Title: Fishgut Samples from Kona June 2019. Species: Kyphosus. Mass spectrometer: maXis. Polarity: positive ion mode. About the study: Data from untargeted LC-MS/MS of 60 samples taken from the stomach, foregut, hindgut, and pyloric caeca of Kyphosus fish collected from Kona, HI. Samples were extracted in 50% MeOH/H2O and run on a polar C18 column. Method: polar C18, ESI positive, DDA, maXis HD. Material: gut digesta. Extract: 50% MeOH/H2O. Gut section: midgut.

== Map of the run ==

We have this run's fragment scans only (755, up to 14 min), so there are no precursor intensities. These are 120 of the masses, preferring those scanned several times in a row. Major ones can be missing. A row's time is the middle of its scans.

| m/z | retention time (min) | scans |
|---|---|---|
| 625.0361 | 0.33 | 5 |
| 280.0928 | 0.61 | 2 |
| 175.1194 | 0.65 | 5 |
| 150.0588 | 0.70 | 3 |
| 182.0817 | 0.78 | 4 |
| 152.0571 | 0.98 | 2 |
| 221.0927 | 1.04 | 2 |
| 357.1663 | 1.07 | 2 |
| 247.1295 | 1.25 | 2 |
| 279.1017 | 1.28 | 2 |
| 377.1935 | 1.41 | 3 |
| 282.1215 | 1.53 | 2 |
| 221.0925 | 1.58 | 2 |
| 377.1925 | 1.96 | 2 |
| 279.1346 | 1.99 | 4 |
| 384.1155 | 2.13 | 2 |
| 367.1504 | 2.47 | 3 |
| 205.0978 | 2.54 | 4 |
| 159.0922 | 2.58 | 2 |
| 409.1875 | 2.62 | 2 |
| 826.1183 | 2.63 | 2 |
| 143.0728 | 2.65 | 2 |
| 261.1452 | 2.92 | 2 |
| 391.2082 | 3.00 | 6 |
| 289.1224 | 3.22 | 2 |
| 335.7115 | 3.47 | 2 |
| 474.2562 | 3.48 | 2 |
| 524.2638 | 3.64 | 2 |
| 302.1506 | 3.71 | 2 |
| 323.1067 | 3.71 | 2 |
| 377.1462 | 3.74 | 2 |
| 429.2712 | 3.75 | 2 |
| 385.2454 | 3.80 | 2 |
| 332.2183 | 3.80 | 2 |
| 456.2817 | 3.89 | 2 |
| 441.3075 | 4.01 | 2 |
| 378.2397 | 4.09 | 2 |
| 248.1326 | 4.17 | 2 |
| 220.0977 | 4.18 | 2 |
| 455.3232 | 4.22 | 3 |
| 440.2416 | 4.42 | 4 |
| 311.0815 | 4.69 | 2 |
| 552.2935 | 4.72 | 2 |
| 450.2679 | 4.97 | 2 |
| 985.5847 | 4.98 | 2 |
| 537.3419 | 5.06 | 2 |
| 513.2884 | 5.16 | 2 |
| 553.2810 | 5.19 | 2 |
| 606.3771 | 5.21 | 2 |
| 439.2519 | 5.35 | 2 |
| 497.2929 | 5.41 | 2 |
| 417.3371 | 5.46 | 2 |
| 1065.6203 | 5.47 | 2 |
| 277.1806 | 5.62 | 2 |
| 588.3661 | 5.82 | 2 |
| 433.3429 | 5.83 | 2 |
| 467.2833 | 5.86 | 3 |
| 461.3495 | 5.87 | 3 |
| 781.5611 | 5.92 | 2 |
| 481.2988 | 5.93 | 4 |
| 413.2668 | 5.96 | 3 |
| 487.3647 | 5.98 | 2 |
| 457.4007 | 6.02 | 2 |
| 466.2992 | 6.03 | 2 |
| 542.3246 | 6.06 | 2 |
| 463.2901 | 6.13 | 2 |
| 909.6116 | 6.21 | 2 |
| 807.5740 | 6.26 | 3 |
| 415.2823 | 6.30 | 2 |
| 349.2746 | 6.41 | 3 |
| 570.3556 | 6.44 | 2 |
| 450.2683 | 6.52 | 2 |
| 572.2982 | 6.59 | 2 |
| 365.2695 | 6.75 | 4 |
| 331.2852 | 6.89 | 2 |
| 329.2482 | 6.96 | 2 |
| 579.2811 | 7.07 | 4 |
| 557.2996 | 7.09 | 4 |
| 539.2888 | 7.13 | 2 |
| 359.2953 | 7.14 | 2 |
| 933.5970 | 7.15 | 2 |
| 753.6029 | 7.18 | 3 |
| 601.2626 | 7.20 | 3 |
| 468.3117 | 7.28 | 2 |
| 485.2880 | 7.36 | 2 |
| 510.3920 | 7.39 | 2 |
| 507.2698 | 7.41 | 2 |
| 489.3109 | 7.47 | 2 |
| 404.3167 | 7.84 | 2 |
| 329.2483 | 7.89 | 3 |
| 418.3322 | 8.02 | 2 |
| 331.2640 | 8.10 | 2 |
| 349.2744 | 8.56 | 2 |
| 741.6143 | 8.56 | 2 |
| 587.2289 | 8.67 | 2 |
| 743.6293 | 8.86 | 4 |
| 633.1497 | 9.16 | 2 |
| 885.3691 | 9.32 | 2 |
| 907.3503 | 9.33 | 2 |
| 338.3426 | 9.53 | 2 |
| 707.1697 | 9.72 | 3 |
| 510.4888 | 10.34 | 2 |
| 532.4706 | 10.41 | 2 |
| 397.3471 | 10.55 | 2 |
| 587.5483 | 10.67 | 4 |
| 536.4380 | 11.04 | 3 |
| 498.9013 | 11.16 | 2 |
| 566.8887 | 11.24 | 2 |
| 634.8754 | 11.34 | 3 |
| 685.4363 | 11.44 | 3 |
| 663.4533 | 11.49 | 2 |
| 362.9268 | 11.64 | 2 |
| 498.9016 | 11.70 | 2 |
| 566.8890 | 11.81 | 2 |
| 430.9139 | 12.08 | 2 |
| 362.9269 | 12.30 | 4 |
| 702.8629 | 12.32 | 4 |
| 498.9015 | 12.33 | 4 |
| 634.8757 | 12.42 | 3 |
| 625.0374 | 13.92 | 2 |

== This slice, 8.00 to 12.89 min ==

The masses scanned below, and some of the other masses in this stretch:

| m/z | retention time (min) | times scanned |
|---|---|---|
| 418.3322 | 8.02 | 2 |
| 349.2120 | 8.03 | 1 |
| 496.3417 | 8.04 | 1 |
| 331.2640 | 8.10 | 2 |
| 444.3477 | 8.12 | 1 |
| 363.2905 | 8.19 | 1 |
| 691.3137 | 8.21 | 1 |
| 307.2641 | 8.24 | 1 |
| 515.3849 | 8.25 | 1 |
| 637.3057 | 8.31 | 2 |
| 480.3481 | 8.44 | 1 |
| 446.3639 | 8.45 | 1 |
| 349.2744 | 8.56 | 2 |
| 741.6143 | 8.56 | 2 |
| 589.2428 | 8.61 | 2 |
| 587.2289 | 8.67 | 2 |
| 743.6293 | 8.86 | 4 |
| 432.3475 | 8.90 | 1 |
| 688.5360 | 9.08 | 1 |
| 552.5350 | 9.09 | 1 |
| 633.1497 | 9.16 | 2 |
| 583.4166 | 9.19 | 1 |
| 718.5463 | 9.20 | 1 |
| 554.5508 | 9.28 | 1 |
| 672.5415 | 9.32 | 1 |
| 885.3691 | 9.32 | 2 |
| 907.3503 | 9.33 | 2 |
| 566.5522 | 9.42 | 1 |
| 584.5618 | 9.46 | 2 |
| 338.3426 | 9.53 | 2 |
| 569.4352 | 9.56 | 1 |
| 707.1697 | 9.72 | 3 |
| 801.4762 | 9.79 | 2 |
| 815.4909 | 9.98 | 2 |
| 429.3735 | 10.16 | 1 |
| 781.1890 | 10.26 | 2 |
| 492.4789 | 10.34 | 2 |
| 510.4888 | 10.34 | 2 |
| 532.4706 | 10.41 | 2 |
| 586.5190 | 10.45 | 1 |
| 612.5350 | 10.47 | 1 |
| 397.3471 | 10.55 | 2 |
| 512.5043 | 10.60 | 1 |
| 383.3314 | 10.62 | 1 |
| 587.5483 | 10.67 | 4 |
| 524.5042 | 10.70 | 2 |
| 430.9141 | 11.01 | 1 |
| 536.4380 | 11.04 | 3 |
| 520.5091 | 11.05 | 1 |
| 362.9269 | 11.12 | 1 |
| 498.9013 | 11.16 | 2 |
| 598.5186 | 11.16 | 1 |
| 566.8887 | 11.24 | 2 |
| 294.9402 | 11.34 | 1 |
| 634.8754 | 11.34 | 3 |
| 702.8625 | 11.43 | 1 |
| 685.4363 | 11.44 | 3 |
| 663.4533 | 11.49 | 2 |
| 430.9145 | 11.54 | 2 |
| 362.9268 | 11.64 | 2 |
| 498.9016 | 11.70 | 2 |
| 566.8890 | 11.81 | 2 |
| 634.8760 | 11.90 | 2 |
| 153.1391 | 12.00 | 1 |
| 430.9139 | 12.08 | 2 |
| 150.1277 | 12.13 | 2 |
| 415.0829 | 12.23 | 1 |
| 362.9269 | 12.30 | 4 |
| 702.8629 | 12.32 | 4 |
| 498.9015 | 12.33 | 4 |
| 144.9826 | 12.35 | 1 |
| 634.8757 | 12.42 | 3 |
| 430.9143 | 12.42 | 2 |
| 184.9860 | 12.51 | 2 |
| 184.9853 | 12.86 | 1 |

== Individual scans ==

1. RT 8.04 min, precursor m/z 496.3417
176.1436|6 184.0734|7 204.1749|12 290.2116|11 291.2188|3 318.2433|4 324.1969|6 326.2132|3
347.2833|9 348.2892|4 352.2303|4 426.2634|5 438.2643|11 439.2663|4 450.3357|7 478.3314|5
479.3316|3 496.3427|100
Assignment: Tentative composition C24H51NO7P+. A better scan would help confirm this.
Fragment ions:
  496.3427: precursor
  478.3314: C24H49NO6P+
  450.3357: C23H49NO5P+
  438.2643: C20H41NO7P+
  426.2634: C19H41NO7P+
  347.2833: C22H37NO2+•
  204.1749: C14H22N+
  184.0734: C5H15NO4P+
  176.1436: C12H18N+

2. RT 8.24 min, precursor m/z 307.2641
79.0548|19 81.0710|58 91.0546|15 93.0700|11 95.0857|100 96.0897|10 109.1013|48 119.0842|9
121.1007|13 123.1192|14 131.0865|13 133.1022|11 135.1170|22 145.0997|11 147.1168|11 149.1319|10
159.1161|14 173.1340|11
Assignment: Likely formula C20H34O2 ([M+H]+, ion C20H35O2+).
Fragment ions:
  147.1168: C11H15+
  135.1170: C10H15+
  133.1022: C10H13+
  131.0865: C10H11+
  121.1007: C9H13+
  109.1013: C8H13+
  95.0857: C7H11+
  93.0700: C7H9+
  91.0546: C7H7+
  81.0710: C6H9+
  79.0548: C6H7+

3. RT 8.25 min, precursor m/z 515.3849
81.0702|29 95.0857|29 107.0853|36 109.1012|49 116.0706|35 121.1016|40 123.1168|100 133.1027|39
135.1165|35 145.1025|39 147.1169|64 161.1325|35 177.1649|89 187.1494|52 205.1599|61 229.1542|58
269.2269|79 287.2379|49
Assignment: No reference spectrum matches. Formula candidates: C31H51N2O4+ 0.54. If C31H51N2O4+: peaks explained: 287.2379 C20H31O+, 269.2269 C20H29+, 229.1542 C11H21N2O3+, 205.1599 C14H21O+, 187.1494 C14H19+, 177.1649 C13H21+, 161.1325 C12H17+, 147.1169 C11H15+, 145.1025 C11H13+, 135.1165 C10H15+, 123.1168 C9H15+, 121.1016 C9H13+, 116.0706 C5H10NO2+, 109.1012 C8H13+, 107.0853 C8H11+, 95.0857 C7H11+, 81.0702 C6H9+.

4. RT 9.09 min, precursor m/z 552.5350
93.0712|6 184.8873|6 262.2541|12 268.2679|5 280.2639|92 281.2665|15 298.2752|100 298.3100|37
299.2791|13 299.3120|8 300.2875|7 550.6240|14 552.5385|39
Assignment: Likely the lipid Cer 35:1;O2 (C35H69NO3, [M+H]+).
Fragment ions:
  552.5385: precursor
  298.3100: C19H40NO+
  298.2752: C18H36NO2+
  280.2639: C18H34NO+
  262.2541: C18H32N+

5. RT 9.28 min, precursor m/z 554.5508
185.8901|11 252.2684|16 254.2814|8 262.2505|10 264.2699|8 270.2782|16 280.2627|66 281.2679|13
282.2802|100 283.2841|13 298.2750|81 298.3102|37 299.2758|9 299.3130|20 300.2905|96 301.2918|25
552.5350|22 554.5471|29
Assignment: Tentative composition C35H72NO3+.
Fragment ions:
  554.5471: precursor
  300.2905: C18H38NO2+
  298.3102: C19H40NO+
  298.2750: C18H36NO2+
  282.2802: C18H36NO+
  264.2699: C18H34N+
  252.2684: C17H34N+

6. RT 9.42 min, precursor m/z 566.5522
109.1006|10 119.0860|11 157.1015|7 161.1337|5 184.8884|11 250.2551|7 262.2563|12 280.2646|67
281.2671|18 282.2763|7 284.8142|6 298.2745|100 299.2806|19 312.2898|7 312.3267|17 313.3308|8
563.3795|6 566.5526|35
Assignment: Tentative composition C36H72NO3+. Another ion of the same compound would help confirm this.
Fragment ions:
  566.5526: precursor
  312.3267: C20H42NO+
  312.2898: C19H38NO2+
  298.2745: C18H36NO2+
  280.2646: C18H34NO+
  161.1337: C12H17+
  157.1015: C12H13+
  119.0860: C9H11+
  109.1006: C8H13+

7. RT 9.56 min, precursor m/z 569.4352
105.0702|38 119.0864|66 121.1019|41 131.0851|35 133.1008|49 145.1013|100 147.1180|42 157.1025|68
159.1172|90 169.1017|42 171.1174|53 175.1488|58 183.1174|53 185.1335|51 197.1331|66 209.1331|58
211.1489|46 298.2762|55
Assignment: Likely Zeaxanthin, CC(C=CC=C(C)C=CC1=C(C)CC(O)CC1(C)C)=CC=CC=C(C)C=CC=C(C)C=CC1=C(C)CC(O)CC1(C)C or a close isomer (C40H56O2, [M+H]+).
Candidates for C40H56O2 [M+H]+, with the chance of each:
  Zeaxanthin, CC(C=CC=C(C)C=CC1=C(C)CC(O)CC1(C)C)=CC=CC=C(C)C=CC=C(C)C=CC1=C(C)CC(O)CC1(C)C 0.40
  Isozeaxanthin, CC(C=CC=C(C)C=CC1=C(C)C(O)CCC1(C)C)=CC=CC=C(C)C=CC=C(C)C=CC1=C(C)C(O)CCC1(C)C 0.03
  something else 0.57
Fragment ions:
  211.1489: C16H19+
  209.1331: C16H17+
  197.1331: C15H17+
  185.1335: C14H17+
  183.1174: C14H15+
  175.1488: C13H19+
  171.1174: C13H15+
  169.1017: C13H13+
  159.1172: C12H15+
  157.1025: C12H13+
  147.1180: C11H15+
  145.1013: C11H13+
  133.1008: C10H13+
  131.0851: C10H11+
  121.1019: C9H13+
  119.0864: C9H11+
  105.0702: C8H9+

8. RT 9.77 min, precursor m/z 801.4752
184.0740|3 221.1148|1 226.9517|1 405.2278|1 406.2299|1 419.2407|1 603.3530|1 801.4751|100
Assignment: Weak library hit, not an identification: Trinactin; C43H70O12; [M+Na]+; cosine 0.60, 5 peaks. No formula scored well.

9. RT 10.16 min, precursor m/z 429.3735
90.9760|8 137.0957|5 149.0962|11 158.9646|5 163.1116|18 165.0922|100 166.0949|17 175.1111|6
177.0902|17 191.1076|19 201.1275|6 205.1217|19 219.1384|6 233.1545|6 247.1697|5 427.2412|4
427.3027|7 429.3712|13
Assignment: Ion formula C29H49O2+; adduct and structure open.
Candidates for C29H48O2 [M+H]+, with the chance of each:
  Cc1c(C)c2c(c(C)c1O)CCC(C)(C=CCC(C)CCCC(C)CCCC(C)C)O2 0.26
  something else 0.74
Fragment ions:
  429.3712: precursor
  247.1697: C16H23O2+
  233.1545: C15H21O2+
  219.1384: C14H19O2+
  201.1275: C14H17O+
  191.1076: C12H15O2+
  165.0922: C10H13O2+
  163.1116: C11H15O+
  149.0962: C10H13O+
  137.0957: C9H13O+

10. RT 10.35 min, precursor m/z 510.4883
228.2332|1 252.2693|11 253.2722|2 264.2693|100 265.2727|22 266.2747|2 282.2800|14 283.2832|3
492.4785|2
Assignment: ceramide; Cer 18:1;O2/14:0; C32H63NO3; [M+H]+.
Fragment ions:
  282.2800: C18H36NO+
  264.2693: C18H34N+
  252.2693: C17H34N+

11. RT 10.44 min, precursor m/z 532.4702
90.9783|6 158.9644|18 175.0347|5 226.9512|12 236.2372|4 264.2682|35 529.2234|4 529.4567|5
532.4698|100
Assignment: Elutes with scan 10, and together they fit one molecule, C32H63NO3, as [M+H]+ there and [M+Na]+ here. A weak lead: Cer 32:1;O2, C32H63NO3, [M+Na]+. Another ion of the same compound would help confirm this.
Fragment ions:
  532.4698: precursor
  236.2372: C16H30N+

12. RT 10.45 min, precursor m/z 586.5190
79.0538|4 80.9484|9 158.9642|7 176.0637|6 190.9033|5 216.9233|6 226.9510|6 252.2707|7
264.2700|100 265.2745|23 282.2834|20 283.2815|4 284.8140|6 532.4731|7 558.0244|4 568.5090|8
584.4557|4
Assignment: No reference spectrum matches. Formula candidates: C38H68NO3+ 0.78. Top candidate: [M+H]+ of C38H67NO3. If C38H68NO3+: assigned ions: 568.5090 C38H66NO2+, 532.4731 C34H62NO3+, 264.2700 C18H34N+, 79.0538 C6H7+.

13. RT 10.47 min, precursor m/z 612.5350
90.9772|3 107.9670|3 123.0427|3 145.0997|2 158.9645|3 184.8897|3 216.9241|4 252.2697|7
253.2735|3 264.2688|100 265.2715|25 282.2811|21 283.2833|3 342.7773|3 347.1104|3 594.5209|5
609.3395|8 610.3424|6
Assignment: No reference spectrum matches. Formula candidates: C40H70NO3+ 0.76. Top candidate: [M+H]+ of C40H69NO3. If C40H70NO3+: assigned product ions: 282.2811 C18H36NO+, 264.2688 C18H34N+, 252.2697 C17H34N+.

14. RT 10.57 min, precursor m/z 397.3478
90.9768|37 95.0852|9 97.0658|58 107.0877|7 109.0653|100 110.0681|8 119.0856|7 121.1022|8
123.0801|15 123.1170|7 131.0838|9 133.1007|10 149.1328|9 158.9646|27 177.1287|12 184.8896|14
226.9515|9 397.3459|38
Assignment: Likely formula C28H44O ([M+H]+, ion C28H45O+).
Fragment ions:
  397.3459: precursor
  177.1287: C12H17O+
  149.1328: C11H17+
  133.1007: C10H13+
  123.1170: C9H15+
  123.0801: C8H11O+
  121.1022: C9H13+
  119.0856: C9H11+
  109.0653: C7H9O+
  97.0658: C6H9O+
  95.0852: C7H11+

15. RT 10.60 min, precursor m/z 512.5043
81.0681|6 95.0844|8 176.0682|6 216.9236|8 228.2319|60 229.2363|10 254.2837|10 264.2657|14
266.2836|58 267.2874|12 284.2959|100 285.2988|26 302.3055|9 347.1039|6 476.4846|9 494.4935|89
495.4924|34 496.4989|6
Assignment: A weak lead: Cer 32:0;O2, C32H65NO3, [M+H]+. A better scan would help confirm this.
Fragment ions:
  494.4935: C32H64NO2+
  476.4846: C32H62NO+
  302.3055: C18H40NO2+
  284.2959: C18H38NO+
  254.2837: C17H36N+
  228.2319: C14H30NO+

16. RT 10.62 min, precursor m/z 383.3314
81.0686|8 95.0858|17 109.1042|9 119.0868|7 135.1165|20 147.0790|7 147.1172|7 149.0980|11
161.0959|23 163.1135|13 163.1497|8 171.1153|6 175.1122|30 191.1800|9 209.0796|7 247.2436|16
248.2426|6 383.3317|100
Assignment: Tentatively CC(C)CCCC(C)C1CCC2C3=CC=C4CC(=O)CCC4(C)C3CCC21C (C27H42O, [M+H]+).
Candidates for C27H42O [M+H]+, with the chance of each:
  CC(C)CCCC(C)C1CCC2C3=CC=C4CC(=O)CCC4(C)C3CCC21C 0.64
  3,5-cholestadien-7-one, CC(C)CCCC(C)C1CCC2C3C(=O)C=C4C=CCCC4(C)C3CCC12C 0.10
  something else 0.26
Fragment ions:
  383.3317: precursor
  247.2436: C18H31+
  191.1800: C14H23+
  175.1122: C12H15O+
  161.0959: C11H13O+
  147.1172: C11H15+
  135.1165: C10H15+
  119.0868: C9H11+
  95.0858: C7H11+

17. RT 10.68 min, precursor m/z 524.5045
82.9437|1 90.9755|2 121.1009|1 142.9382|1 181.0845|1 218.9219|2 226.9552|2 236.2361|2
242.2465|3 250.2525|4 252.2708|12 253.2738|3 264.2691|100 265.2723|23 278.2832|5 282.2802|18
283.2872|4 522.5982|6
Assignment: ceramide; Cer 18:1;O2/15:0; C33H65NO3; [M+H]+.
Fragment ions:
  282.2802: C18H36NO+
  264.2691: C18H34N+

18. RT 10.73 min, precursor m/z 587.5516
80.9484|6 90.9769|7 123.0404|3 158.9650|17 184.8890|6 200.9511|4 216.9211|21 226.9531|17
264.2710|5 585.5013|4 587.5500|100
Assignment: Reads as inorganic or metal-containing ion.

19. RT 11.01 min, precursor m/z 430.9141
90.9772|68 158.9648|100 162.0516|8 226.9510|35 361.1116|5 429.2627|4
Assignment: Reads as salt cluster ion.

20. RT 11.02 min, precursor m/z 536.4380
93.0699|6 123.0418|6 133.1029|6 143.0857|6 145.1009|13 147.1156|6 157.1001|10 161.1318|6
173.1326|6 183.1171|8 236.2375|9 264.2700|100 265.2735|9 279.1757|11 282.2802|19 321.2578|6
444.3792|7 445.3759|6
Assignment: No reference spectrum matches. No formula scored well. Small ions: 173.1326 C13H17+, 145.1009 C11H13+, 143.0857 C11H11+, 93.0699 C7H9+.

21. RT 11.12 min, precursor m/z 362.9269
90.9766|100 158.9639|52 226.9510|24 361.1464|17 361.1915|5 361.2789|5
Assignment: Reads as salt cluster ion.

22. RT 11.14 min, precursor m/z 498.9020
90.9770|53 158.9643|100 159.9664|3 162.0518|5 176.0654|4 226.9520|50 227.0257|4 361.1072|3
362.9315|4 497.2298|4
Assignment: Reads as salt cluster ion.

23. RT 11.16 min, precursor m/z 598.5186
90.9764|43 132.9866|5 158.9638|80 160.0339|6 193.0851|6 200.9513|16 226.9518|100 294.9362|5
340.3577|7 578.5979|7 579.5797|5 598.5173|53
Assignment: Reads as inorganic or metal-containing ion.

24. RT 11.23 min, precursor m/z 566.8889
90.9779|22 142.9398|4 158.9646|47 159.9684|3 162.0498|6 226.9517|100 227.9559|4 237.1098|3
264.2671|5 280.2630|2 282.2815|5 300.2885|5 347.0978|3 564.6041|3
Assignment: Reads as salt cluster ion.

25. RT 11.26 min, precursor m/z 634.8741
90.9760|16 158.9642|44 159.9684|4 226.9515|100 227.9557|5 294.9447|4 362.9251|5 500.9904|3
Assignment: Reads as salt cluster ion.

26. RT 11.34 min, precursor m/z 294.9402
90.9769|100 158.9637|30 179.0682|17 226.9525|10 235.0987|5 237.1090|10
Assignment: Reads as salt cluster ion.

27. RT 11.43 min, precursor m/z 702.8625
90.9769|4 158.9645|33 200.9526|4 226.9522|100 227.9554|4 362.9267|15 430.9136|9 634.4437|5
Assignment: Reads as salt cluster ion. A better scan would help confirm this.

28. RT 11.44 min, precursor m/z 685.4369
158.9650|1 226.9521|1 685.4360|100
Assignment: Ion formula C42H63NaO4P+; adduct and structure open. Another ion of the same compound would help confirm this.

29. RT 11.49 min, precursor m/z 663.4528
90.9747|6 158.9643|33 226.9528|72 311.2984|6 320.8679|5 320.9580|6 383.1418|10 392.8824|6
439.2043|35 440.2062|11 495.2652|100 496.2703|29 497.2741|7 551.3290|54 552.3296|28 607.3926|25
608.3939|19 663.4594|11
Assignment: Tentatively Tris(2,4-di-tert-butylphenyl)phosphate, CC(C)(C)c1ccc(OP(=O)(Oc2ccc(C(C)(C)C)cc2C(C)(C)C)Oc2ccc(C(C)(C)C)cc2C(C)(C)C)c(C(C)(C)C)c1 (C42H63O4P, [M+H]+). Likely class: Organic phosphoric acids and derivatives.
Candidates for C42H63O4P [M+H]+, with the chance of each:
  Tris(2,4-di-tert-butylphenyl)phosphate, CC(C)(C)c1ccc(OP(=O)(Oc2ccc(C(C)(C)C)cc2C(C)(C)C)Oc2ccc(C(C)(C)C)cc2C(C)(C)C)c(C(C)(C)C)c1 0.61
  tris(3,5-ditert-butylphenyl) phosphate, CC(C)(C)c1cc(OP(=O)(Oc2cc(C(C)(C)C)cc(C(C)(C)C)c2)Oc2cc(C(C)(C)C)cc(C(C)(C)C)c2)cc(C(C)(C)C)c1 0.04
  something else 0.35
Fragment ions:
  663.4594: precursor
  607.3926: C38H56O4P+
  551.3290: C34H48O4P+
  495.2652: C30H40O4P+
  439.2043: C26H32O4P+
  383.1418: C22H24O4P+

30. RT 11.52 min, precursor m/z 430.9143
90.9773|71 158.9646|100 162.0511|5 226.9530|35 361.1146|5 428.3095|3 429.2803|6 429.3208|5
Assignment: Reads as salt cluster ion.

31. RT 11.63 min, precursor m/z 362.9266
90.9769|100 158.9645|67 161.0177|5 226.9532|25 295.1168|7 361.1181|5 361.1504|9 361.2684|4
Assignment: Reads as salt cluster ion.

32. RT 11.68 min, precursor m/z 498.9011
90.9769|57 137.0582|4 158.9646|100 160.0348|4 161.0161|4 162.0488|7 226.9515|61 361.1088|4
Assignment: Reads as salt cluster ion.

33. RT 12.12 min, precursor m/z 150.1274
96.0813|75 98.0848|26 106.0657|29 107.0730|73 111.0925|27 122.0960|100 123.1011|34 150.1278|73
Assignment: Ion formula C10H16N+; adduct and structure open.
Fragment ions:
  150.1278: precursor
  122.0960: C8H12N+
  107.0730: C7H9N+•
  106.0657: C7H8N+
  96.0813: C6H10N+

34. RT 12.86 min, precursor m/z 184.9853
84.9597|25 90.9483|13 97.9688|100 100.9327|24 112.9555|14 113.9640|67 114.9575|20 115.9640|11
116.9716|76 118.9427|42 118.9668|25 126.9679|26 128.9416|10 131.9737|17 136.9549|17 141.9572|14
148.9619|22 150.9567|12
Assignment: Reads as inorganic or metal-containing ion.

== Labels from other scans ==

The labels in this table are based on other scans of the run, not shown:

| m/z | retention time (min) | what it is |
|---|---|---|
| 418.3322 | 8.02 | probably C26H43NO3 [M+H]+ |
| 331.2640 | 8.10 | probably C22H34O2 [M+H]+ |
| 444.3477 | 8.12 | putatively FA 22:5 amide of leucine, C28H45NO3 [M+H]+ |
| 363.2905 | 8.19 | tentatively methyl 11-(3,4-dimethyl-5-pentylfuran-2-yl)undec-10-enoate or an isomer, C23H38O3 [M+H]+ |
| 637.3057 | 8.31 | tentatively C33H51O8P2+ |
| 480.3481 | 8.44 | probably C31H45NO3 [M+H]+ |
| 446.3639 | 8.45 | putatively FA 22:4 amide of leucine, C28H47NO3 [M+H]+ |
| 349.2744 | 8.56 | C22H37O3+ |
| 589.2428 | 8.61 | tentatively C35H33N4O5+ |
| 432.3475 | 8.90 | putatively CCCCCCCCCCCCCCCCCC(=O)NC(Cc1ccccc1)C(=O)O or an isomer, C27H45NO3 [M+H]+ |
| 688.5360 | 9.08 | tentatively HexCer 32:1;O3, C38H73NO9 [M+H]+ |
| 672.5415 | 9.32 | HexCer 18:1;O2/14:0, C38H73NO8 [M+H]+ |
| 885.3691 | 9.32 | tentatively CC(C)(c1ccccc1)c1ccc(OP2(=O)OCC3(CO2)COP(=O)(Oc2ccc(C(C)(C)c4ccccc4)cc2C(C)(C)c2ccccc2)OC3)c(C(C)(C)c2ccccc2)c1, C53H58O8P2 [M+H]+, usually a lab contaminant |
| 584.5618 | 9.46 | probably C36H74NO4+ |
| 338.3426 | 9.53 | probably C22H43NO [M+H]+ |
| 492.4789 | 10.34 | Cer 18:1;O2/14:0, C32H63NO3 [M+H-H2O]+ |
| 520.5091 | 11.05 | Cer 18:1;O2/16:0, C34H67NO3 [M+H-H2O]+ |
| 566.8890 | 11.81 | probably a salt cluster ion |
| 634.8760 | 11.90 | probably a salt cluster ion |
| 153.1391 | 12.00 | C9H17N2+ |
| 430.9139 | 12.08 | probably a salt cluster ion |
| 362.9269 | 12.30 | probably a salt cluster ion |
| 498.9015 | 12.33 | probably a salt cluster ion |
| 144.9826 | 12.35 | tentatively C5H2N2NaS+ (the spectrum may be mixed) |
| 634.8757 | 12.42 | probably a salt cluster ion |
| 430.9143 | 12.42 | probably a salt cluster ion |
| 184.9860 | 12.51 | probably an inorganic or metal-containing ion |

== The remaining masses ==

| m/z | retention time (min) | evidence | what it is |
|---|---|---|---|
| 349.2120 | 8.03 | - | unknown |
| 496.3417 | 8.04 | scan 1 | tentatively C24H51NO7P+ |
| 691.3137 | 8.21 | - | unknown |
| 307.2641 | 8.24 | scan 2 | probably C20H34O2 [M+H]+ |
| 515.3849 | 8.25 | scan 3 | unknown |
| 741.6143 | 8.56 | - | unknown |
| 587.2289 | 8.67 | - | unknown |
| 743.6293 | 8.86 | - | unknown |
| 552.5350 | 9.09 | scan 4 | likely Cer 35:1;O2, C35H69NO3 [M+H]+ |
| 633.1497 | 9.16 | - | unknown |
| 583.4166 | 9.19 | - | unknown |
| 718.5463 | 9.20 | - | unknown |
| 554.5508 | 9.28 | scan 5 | tentatively C35H72NO3+ |
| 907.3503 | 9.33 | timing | probably [M+Na]+ of the molecule that gives 885.3691 (C53H58O8P2), usually a lab contaminant |
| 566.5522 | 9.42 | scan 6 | tentatively C36H72NO3+ |
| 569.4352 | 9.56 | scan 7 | likely Zeaxanthin or an isomer, C40H56O2 [M+H]+ |
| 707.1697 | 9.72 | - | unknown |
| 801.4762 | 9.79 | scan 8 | unknown |
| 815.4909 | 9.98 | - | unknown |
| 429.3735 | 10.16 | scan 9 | C29H49O2+ |
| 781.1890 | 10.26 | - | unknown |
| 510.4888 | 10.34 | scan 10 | Cer 18:1;O2/14:0, C32H63NO3 [M+H]+ |
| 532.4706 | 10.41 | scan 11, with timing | probably [M+Na]+ of the molecule that gives 510.4888 (Cer 18:1;O2/14:0) |
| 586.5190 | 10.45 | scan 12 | unknown |
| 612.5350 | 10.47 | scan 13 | unknown |
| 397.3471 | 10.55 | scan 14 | probably C28H44O [M+H]+ |
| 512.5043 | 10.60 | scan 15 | tentatively Cer 32:0;O2, C32H65NO3 [M+H]+ |
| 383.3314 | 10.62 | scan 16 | tentatively CC(C)CCCC(C)C1CCC2C3=CC=C4CC(=O)CCC4(C)C3CCC21C, C27H42O [M+H]+ |
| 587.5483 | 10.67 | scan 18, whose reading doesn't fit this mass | unknown |
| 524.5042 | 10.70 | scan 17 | Cer 18:1;O2/15:0, C33H65NO3 [M+H]+ |
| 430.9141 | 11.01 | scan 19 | probably a salt cluster ion |
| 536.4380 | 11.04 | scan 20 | unknown |
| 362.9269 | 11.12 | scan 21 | probably a salt cluster ion |
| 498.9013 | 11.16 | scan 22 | probably a salt cluster ion |
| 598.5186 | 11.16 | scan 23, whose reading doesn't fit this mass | unknown |
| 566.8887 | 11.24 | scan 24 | probably a salt cluster ion |
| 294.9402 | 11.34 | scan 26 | probably a salt cluster ion |
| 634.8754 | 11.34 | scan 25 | probably a salt cluster ion |
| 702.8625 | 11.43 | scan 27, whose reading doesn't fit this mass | unknown |
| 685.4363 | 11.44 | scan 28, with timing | probably [M+Na]+ of the molecule that gives 663.4533 (tentatively Tris(2,4-di-tert-butylphenyl)phosphate), usually a lab contaminant |
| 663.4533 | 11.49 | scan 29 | tentatively Tris(2,4-di-tert-butylphenyl)phosphate, C42H63O4P [M+H]+, usually a lab contaminant |
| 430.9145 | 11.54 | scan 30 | probably a salt cluster ion |
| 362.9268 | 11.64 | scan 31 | probably a salt cluster ion |
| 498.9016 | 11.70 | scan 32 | probably a salt cluster ion |
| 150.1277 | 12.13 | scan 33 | C10H16N+ |
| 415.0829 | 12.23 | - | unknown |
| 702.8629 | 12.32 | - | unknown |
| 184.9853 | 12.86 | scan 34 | probably an inorganic or metal-containing ion |

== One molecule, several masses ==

- At 9.32 min, 2 masses probably come from one molecule, tentatively CC(C)(c1ccccc1)c1ccc(OP2(=O)OCC3(CO2)COP(=O)(Oc2ccc(C(C)(C)c4ccccc4)cc2C(C)(C)c2ccccc2)OC3)c(C(C)(C)c2ccccc2)c1 (C53H58O8P2), usually a lab contaminant: 885.3691 [M+H]+ and 907.3503 [M+Na]+.
- At 10.34 min, 2 masses probably come from one molecule, Cer 18:1;O2/14:0 (C32H63NO3): 510.4888 [M+H]+ and 532.4706 [M+Na]+.
- At 11.49 min, 2 masses probably come from one molecule, tentatively Tris(2,4-di-tert-butylphenyl)phosphate (C42H63O4P), usually a lab contaminant: 663.4533 [M+H]+ and 685.4363 [M+Na]+.